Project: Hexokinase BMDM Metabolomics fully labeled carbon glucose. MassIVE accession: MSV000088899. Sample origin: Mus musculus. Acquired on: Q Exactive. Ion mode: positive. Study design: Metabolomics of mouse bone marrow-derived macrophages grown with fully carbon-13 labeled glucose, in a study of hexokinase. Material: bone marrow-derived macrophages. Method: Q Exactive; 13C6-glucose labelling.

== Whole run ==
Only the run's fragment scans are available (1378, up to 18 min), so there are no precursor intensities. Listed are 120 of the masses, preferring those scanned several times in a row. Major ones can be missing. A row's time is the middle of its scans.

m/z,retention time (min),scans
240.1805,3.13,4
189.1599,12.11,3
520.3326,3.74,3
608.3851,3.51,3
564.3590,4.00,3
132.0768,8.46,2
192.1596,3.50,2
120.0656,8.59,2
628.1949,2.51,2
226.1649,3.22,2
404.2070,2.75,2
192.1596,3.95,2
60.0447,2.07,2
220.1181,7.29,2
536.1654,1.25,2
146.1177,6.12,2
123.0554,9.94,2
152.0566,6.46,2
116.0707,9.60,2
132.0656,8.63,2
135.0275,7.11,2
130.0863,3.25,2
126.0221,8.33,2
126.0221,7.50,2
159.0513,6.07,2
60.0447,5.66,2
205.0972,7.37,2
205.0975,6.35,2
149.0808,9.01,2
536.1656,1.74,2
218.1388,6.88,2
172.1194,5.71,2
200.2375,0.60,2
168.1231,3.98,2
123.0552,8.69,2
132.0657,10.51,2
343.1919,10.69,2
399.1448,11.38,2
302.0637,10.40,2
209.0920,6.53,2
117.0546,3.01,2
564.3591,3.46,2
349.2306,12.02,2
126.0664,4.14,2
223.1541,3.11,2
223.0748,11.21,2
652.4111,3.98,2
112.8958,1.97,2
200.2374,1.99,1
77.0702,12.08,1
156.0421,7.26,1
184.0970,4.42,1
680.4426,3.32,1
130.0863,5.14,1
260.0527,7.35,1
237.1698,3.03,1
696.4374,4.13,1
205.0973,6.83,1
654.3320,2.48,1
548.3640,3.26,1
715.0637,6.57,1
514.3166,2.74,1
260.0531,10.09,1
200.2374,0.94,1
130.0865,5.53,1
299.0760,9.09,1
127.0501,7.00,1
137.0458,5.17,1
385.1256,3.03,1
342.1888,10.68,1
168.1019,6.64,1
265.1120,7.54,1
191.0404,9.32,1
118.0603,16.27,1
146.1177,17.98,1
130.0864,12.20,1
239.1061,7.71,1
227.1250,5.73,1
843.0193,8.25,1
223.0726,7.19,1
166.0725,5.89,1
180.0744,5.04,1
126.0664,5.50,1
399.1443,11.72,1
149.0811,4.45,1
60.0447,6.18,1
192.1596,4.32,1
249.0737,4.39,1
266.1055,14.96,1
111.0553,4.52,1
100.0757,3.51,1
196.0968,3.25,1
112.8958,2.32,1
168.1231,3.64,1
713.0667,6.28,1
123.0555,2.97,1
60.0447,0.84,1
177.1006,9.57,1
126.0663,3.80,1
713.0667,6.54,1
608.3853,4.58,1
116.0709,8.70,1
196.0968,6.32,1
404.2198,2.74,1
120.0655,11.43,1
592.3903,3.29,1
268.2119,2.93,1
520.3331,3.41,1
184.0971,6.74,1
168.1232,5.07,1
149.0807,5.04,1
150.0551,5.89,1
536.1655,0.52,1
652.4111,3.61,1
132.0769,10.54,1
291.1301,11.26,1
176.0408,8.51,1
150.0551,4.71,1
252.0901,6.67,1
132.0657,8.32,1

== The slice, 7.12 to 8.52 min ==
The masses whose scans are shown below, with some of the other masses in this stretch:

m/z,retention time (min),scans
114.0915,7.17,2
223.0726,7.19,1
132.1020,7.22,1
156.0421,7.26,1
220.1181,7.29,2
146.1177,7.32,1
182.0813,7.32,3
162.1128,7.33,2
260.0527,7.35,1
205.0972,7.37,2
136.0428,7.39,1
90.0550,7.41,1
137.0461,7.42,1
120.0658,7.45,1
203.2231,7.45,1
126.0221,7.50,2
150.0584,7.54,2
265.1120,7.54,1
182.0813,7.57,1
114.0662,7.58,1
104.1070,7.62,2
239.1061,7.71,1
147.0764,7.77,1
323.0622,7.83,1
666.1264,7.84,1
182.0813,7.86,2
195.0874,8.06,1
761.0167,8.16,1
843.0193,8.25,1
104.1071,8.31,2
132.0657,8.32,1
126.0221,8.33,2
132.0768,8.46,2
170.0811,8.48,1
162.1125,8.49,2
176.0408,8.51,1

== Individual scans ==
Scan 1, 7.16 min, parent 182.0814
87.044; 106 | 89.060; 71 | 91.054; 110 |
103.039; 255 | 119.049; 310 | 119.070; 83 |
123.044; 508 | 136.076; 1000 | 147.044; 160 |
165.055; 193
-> [M+H]+ of Tyrosine (C9H11NO3); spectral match. NC(Cc1ccc(O)cc1)C(=O)O.
Assigned peaks:
m/z 165.055 C9H9O3+ (loss of NH3)
m/z 147.044 C9H7O2+ (loss of H2O + NH3)
m/z 136.076 C8H10NO+ (loss of CH2O2)
m/z 123.044 C7H7O2+ (loss of C2H5NO)
m/z 119.049 C8H7O+ (loss of CH5NO2)
m/z 91.054 C7H7+ (loss of C2H5NO3)

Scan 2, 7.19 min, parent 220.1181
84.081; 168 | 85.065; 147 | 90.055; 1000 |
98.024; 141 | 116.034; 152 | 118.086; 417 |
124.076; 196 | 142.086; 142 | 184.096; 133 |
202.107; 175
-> [M+H]+, C9H17NO5, CC(C)(CO)C(O)C(=O)NCCC(=O)O, pantothenic acid [level 2]. Compound class: Organooxygen compounds.
Assigned peaks:
m/z 202.107 C9H16NO4+ (loss of H2O)
m/z 184.096 C9H14NO3+ (loss of 2 H2O)
m/z 142.086 C7H12NO2+ (loss of C2H6O3)
m/z 124.076 C7H10NO+
m/z 116.034 C4H6NO3+ from *C(=O)NCCC(=O)O
m/z 98.024 C4H4NO2+
m/z 90.055 C3H8NO2+
m/z 85.065 C5H9O+

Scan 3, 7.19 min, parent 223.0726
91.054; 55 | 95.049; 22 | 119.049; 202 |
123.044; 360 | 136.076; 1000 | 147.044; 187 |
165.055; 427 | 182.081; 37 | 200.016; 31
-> Small ions: 136.076 C8H10NO+, 123.044 C7H7O2+, 91.054 C7H7+.

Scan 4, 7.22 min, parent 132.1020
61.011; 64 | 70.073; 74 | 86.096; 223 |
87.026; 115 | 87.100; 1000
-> C6H14NO2+; most likely C6H13NO2 as [M+H]+. No structure assigned. Some main peaks are unassigned, so the spectrum may be mixed.

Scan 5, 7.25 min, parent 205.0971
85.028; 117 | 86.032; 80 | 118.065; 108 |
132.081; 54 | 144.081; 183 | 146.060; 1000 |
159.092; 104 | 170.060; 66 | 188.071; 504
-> Tryptophan, C11H12N2O2, [M+H]+, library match (level 2). SMILES NC(Cc1c[nH]c2ccccc12)C(=O)O.
Assigned peaks:
m/z 188.071 C11H10NO2+ (loss of NH3)
m/z 170.060 C11H8NO+ (loss of H2O + NH3)
m/z 159.092 C10H11N2+ tryptophan immonium
m/z 146.060 C9H8NO+ (loss of C2H5NO)
m/z 144.081 C10H10N+ (loss of CH3NO2)
m/z 132.081 C9H10N+ from *Cc1c[nH]c2ccccc12
m/z 118.065 C8H8N+ from *c1c[nH]c2ccccc12

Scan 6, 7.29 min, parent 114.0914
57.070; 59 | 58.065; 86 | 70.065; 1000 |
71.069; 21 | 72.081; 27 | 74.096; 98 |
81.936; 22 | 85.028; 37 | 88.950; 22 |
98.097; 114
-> Tentatively 2,4,5-trimethyl-2,5-dihydro-1,3-oxazole, CC1=NC(C)OC1C (C6H11NO, [M+H]+). Confidence 0.63.
Ranked candidates for C6H11NO [M+H]+:
0.63 2,4,5-trimethyl-2,5-dihydro-1,3-oxazole, CC1=NC(C)OC1C
0.37 other
Assigned peaks:
m/z 70.065 C4H8N+ (loss of C2H4O)
m/z 58.065 C3H8N+ (loss of C3H4O)
m/z 57.070 C4H9+ (loss of C2H3NO)

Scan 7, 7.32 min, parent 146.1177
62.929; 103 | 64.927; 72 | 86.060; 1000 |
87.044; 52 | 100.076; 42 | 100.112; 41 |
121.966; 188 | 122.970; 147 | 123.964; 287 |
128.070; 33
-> The ion is C7H16NO2+. Confidence 0.99.
Assigned peaks:
m/z 100.112 C6H14N+ (loss of CH2O2)
m/z 100.076 C5H10NO+ (loss of C2H6O)
m/z 87.044 C4H7O2+ (loss of C3H9N)
m/z 86.060 C4H8NO+ (loss of C3H8O)

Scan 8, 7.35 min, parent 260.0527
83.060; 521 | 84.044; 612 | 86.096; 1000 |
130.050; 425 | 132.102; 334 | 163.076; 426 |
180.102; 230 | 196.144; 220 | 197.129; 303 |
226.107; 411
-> Small ions: 130.050 C5H8NO3+, 84.044 C4H6NO+, 83.060 C4H7N2+.

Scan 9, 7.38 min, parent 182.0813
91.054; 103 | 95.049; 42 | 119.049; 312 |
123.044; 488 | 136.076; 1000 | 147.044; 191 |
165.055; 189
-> Neutral formula C9H11NO3 ([M+H]+); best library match Tyrosine, SMILES NC(Cc1ccc(O)cc1)C(=O)O. Belongs to Carboxylic acids and derivatives.
Assigned peaks:
m/z 165.055 C9H9O3+ (loss of NH3)
m/z 147.044 C9H7O2+ (loss of H2O + NH3)
m/z 136.076 C8H10NO+ (loss of CH2O2)
m/z 123.044 C7H7O2+ (loss of C2H5NO)
m/z 119.049 C8H7O+ (loss of CH5NO2)
m/z 95.049 C6H7O+ (loss of C3H5NO2)
m/z 91.054 C7H7+ (loss of C2H5NO3)

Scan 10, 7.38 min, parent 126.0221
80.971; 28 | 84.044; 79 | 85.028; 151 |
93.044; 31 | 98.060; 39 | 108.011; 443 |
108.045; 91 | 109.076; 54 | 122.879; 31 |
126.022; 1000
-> C2H7NO3S, seen as [M+H]+; assigned to Taurine, NCCS(=O)(=O)O. Confidence 0.93. Likely class: Organic sulfonic acids and derivatives.
Ranked candidates for C2H7NO3S [M+H]+:
0.93 Taurine, NCCS(=O)(=O)O
0.07 other
Assigned peaks:
m/z 126.022 C2H8NO3S+ precursor
m/z 108.011 C2H6NO2S+ (loss of H2O)

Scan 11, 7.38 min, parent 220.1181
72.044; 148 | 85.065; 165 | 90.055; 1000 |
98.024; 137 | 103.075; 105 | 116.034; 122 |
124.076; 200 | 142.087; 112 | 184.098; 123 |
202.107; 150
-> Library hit: pantothenic acid; C9H17NO5; [M+H]+; CC(C)(CO)C(O)C(=O)NCCC(=O)O. (Organic oxygen compounds / Organooxygen compounds).
Assigned peaks:
m/z 202.107 C9H16NO4+ (loss of H2O)
m/z 184.098 C9H14NO3+ (loss of 2 H2O)
m/z 142.087 C7H12NO2+ (loss of C2H6O3)
m/z 124.076 C7H10NO+
m/z 116.034 C4H6NO3+ from *C(=O)NCCC(=O)O
m/z 103.075 C5H11O2+ from *C(O)C(C)(C)CO
m/z 98.024 C4H4NO2+
m/z 90.055 C3H8NO2+
m/z 85.065 C5H9O+
m/z 72.044 C3H6NO+

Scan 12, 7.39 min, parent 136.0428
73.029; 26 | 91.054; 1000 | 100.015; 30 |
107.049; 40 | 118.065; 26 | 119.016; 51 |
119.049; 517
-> Best ion formula, uncertain: C4H10NO2S+. This spectrum alone may not be enough to confirm it. Some main peaks are unassigned, so the spectrum may be mixed.

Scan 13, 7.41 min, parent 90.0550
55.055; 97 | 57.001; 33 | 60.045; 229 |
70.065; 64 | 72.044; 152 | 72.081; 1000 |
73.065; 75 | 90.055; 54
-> C3H8NO2+; most likely C3H7NO2 as [M+H]+. No structure assigned. Some main peaks are unassigned, so the spectrum may be mixed.

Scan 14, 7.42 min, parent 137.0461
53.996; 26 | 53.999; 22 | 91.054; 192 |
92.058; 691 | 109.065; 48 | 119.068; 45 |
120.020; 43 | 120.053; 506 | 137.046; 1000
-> Best ion formula, uncertain: C4H10NO2S+. The selected precursor is its M+1 isotope peak.

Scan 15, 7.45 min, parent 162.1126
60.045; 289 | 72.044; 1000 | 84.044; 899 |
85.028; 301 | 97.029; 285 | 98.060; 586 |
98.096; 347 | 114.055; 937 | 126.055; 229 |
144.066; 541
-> The ion is C7H16NO3+. Confidence 0.97.
Assigned peaks:
m/z 114.055 C5H8NO2+
m/z 98.096 C6H12N+ (loss of CH2O2 + H2O)
m/z 98.060 C5H8NO+
m/z 85.028 C4H5O2+
m/z 84.044 C4H6NO+
m/z 72.044 C3H6NO+ (loss of C4H10O2)
m/z 60.045 C2H6NO+

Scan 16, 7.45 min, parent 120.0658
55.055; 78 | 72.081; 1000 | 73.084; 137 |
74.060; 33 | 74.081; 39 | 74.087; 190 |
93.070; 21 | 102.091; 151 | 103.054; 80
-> The ion is C4H10NO3+.

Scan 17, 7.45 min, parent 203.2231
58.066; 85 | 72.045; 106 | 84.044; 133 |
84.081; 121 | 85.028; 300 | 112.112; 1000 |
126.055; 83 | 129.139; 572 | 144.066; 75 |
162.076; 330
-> C10H26N4, seen as [M+H]+; assigned to Spermine, NCCCNCCCCNCCCN. Some main peaks are unassigned, so the spectrum may be mixed.

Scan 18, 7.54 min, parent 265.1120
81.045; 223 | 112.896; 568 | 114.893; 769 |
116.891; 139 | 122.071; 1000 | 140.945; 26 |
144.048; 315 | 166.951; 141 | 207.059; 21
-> The ion is C12H17N4OS+. Some main peaks are unassigned, so the spectrum may be mixed.

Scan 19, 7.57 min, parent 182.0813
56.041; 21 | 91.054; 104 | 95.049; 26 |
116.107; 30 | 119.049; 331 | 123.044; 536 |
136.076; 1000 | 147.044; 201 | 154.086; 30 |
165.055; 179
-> [M+H]+ of Tyrosine (C9H11NO3); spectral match. OC(=O)C(N)Cc1ccc(O)cc1. Compound class: Organic acids and derivatives > Carboxylic acids and derivatives.
Assigned peaks:
m/z 165.055 C9H9O3+ (loss of NH3)
m/z 147.044 C9H7O2+ (loss of H2O + NH3)
m/z 136.076 C8H10NO+ (loss of CH2O2)
m/z 123.044 C7H7O2+ (loss of C2H5NO)
m/z 119.049 C8H7O+ (loss of CH5NO2)
m/z 95.049 C6H7O+ (loss of C3H5NO2)
m/z 91.054 C7H7+ (loss of C2H5NO3)

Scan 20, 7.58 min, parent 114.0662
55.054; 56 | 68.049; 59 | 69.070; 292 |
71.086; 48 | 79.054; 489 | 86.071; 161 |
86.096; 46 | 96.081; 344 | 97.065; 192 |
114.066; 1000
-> Best ion formula, uncertain: C4H8N3O+. This spectrum alone may not be enough to confirm it.

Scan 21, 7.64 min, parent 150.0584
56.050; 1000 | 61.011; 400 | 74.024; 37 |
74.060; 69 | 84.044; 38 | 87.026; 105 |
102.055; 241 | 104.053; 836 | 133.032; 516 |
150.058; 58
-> [M+H]+, C5H11NO2S, C(CSC)C(N)C(=O)O, Methionine [level 2] A positional isomer or stereoisomer could give the same spectrum. (Organic acids and derivatives / Carboxylic acids and derivatives).
Assigned peaks:
m/z 150.058 C5H12NO2S+ precursor
m/z 133.032 C5H9O2S+ (loss of NH3)
m/z 104.053 C4H10NS+ (loss of CH2O2)
m/z 102.055 C4H8NO2+ (loss of CH4S)
m/z 87.026 C4H7S+ (loss of CH5NO2)
m/z 84.044 C4H6NO+
m/z 74.060 C3H8NO+ (loss of C2H4OS)
m/z 74.024 C2H4NO2+ (loss of C3H8S)
m/z 61.011 C2H5S+ (loss of C3H7NO2)
m/z 56.050 C3H6N+ (loss of C2H6O2S)

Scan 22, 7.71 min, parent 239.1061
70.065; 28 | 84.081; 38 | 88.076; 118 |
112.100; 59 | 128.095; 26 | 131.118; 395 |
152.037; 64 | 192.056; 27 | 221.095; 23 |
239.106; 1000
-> [M+H]+ of 4-(2-Hydroxyethyl)-1-piperazineethanesulfonic acid (C8H18N2O4S); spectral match. O=S(=O)([O-])CCN1CC[NH+](CCO)CC1 Regioisomers cannot be ruled out by MS2. (Organoheterocyclic compounds > Diazinanes).
Assigned peaks:
m/z 239.106 C8H19N2O4S+ precursor
m/z 221.095 C8H17N2O3S+ (loss of H2O)
m/z 152.037 C4H10NO3S+ (loss of C4H9NO)
m/z 131.118 C6H15N2O+
m/z 88.076 C4H10NO+
m/z 84.081 C5H10N+
m/z 70.065 C4H8N+

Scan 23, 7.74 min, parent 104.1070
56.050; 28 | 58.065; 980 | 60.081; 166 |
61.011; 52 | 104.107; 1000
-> The ion is C5H14NO+. Confidence 1.00. Likely class: Organonitrogen compounds.
Assigned peaks:
m/z 104.107 C5H14NO+ precursor
m/z 60.081 C3H10N+ (loss of C2H4O)
m/z 58.065 C3H8N+ (loss of C2H6O)

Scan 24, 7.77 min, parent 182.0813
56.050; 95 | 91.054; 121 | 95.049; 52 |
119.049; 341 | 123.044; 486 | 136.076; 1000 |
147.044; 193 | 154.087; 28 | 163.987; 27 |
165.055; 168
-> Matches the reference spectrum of Tyrosine. Formula C9H11NO3, ion [M+H]+, structure NC(Cc1ccc(O)cc1)C(=O)O.
Assigned peaks:
m/z 165.055 C9H9O3+ (loss of NH3)
m/z 147.044 C9H7O2+ (loss of H2O + NH3)
m/z 136.076 C8H10NO+ (loss of CH2O2)
m/z 123.044 C7H7O2+ (loss of C2H5NO)
m/z 119.049 C8H7O+ (loss of CH5NO2)
m/z 95.049 C6H7O+ (loss of C3H5NO2)
m/z 91.054 C7H7+ (loss of C2H5NO3)

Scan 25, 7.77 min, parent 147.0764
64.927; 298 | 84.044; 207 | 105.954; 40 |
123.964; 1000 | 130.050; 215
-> The ion is C5H11N2O3+. Some main peaks are unassigned, so the spectrum may be mixed.

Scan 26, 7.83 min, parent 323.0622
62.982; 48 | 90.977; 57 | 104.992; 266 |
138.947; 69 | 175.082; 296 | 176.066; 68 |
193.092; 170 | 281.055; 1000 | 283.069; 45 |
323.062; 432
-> Reads as inorganic or metal-containing ion. This scan alone may not settle the call. Confidence 0.78.

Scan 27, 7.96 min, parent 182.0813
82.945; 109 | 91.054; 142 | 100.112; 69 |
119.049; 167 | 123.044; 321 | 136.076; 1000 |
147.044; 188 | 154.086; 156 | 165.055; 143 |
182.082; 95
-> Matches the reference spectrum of Tyrosine. Formula C9H11NO3, ion [M+H]+, structure c1cc(CC(N)C(=O)O)ccc1O. Isomers are not excluded. (Carboxylic acids and derivatives).
Assigned peaks:
m/z 182.082 C9H12NO3+ precursor
m/z 165.055 C9H9O3+ (loss of NH3)
m/z 147.044 C9H7O2+ (loss of H2O + NH3)
m/z 136.076 C8H10NO+ (loss of CH2O2)
m/z 123.044 C7H7O2+ (loss of C2H5NO)
m/z 119.049 C8H7O+ (loss of CH5NO2)
m/z 91.054 C7H7+ (loss of C2H5NO3)

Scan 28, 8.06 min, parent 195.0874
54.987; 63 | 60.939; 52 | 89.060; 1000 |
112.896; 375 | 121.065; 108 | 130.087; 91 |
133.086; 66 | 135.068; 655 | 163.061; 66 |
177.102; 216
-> Small ions: 163.061 C6H11O5+, 133.086 C6H13O3+, 121.065 C8H9O+, 89.060 C4H9O2+.

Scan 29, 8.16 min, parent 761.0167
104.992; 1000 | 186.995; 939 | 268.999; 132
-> Likely salt cluster ion: C18H27O18Na10+. Confidence 0.85.

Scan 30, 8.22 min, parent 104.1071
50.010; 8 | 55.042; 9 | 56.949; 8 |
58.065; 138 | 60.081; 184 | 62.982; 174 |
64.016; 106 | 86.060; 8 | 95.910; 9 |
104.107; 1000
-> C5H14NO, seen as [M]+; assigned to Choline, C[N+](C)(C)CCO. Confidence 0.91. Likely class: Organonitrogen compounds.
Ranked candidates for C5H14NO [M]+:
0.91 Choline, C[N+](C)(C)CCO
0.09 other
Assigned peaks:
m/z 104.107 C5H14NO+ precursor
m/z 60.081 C3H10N+ protonated trimethylamine
m/z 58.065 C3H8N+ dimethyliminium

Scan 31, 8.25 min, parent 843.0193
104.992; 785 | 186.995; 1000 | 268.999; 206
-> Likely salt cluster ion: C20H30O20Na11+. Confidence 0.66.

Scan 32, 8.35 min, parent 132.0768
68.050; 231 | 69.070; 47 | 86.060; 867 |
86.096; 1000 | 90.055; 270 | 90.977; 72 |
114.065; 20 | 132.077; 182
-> The ion is C4H10N3O2+.

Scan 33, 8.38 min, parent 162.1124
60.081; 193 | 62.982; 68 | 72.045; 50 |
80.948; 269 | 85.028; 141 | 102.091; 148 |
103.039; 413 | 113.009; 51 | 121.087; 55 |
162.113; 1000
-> The ion is C7H16NO3+. Confidence 1.00.
Assigned peaks:
m/z 162.113 C7H16NO3+ precursor
m/z 121.087 C5H13O3+ (loss of C2H3N)
m/z 103.039 C4H7O3+ (loss of C3H9N)
m/z 102.091 C5H12NO+ (loss of C2H4O2)
m/z 85.028 C4H5O2+
m/z 72.045 C3H6NO+ (loss of C4H10O2)
m/z 60.081 C3H10N+

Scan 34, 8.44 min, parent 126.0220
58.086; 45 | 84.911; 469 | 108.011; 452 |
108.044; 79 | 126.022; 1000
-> The ion is C2H8NO3S+.

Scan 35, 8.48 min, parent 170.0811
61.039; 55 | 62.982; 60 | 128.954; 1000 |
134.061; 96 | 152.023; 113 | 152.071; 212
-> The ion is C8H12NO3+. Some main peaks are unassigned, so the spectrum may be mixed.

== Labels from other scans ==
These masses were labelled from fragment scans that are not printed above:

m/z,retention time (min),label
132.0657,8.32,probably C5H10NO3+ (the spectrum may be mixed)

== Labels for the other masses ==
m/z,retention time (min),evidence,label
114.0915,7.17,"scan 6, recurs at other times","tentatively 2,4,5-trimethyl-2,5-dihydro-1,3-oxazole, C6H11NO [M+H]+ (perhaps background, or a peak's tail)"
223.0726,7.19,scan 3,unlabelled
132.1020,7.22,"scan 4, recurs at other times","probably C6H13NO2 [M+H]+ (the spectrum may be mixed) (perhaps background, or a peak's tail)"
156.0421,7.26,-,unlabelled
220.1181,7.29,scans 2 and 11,"putatively pantothenic acid, C9H17NO5 [M+H]+"
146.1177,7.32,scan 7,C7H16NO2+
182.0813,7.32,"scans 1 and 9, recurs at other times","putatively Tyrosine, C9H11NO3 [M+H]+ (perhaps background, or a peak's tail)"
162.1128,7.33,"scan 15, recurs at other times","C7H16NO3+ (perhaps background, or a peak's tail)"
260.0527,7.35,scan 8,unlabelled
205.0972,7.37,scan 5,"putatively Tryptophan, C11H12N2O2 [M+H]+"
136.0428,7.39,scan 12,tentatively C4H10NO2S+ (the spectrum may be mixed)
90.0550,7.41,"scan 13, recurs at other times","probably C3H7NO2 [M+H]+ (the spectrum may be mixed) (perhaps background, or a peak's tail)"
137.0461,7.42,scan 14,perhaps an isotope peak of C4H10NO2S+
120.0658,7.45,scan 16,probably C4H10NO3+
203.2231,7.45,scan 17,"likely Spermine, C10H26N4 [M+H]+ (the spectrum may be mixed)"
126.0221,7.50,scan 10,"Taurine, C2H7NO3S [M+H]+"
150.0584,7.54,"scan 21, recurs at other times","putatively Methionine, C5H11NO2S [M+H]+ (perhaps background, or a peak's tail)"
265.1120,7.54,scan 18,probably C12H17N4OS+ (the spectrum may be mixed)
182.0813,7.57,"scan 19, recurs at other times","putatively Tyrosine, C9H11NO3 [M+H]+ (perhaps background, or a peak's tail)"
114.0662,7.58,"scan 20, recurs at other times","tentatively C4H8N3O+ (perhaps background, or a peak's tail)"
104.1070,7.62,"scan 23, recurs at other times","C5H14NO+ (perhaps background, or a peak's tail)"
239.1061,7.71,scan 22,"putatively 4-(2-Hydroxyethyl)-1-piperazineethanesulfonic acid, C8H18N2O4S [M+H]+, usually a lab contaminant"
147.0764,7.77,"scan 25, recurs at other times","probably C5H11N2O3+ (the spectrum may be mixed) (perhaps background, or a peak's tail)"
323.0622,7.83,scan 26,probably an inorganic or metal-containing ion
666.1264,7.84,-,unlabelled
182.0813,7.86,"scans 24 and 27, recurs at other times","putatively Tyrosine, C9H11NO3 [M+H]+ (perhaps background, or a peak's tail)"
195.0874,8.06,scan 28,unlabelled
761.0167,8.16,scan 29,probably a salt cluster ion
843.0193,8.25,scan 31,probably a salt cluster ion
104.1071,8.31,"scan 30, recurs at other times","Choline, C5H14NO [M]+ (perhaps background, or a peak's tail)"
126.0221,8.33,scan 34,probably C2H8NO3S+
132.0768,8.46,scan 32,probably C4H10N3O2+
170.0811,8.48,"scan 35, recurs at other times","probably C8H12NO3+ (the spectrum may be mixed) (perhaps background, or a peak's tail)"
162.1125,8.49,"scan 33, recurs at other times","C7H16NO3+ (perhaps background, or a peak's tail)"
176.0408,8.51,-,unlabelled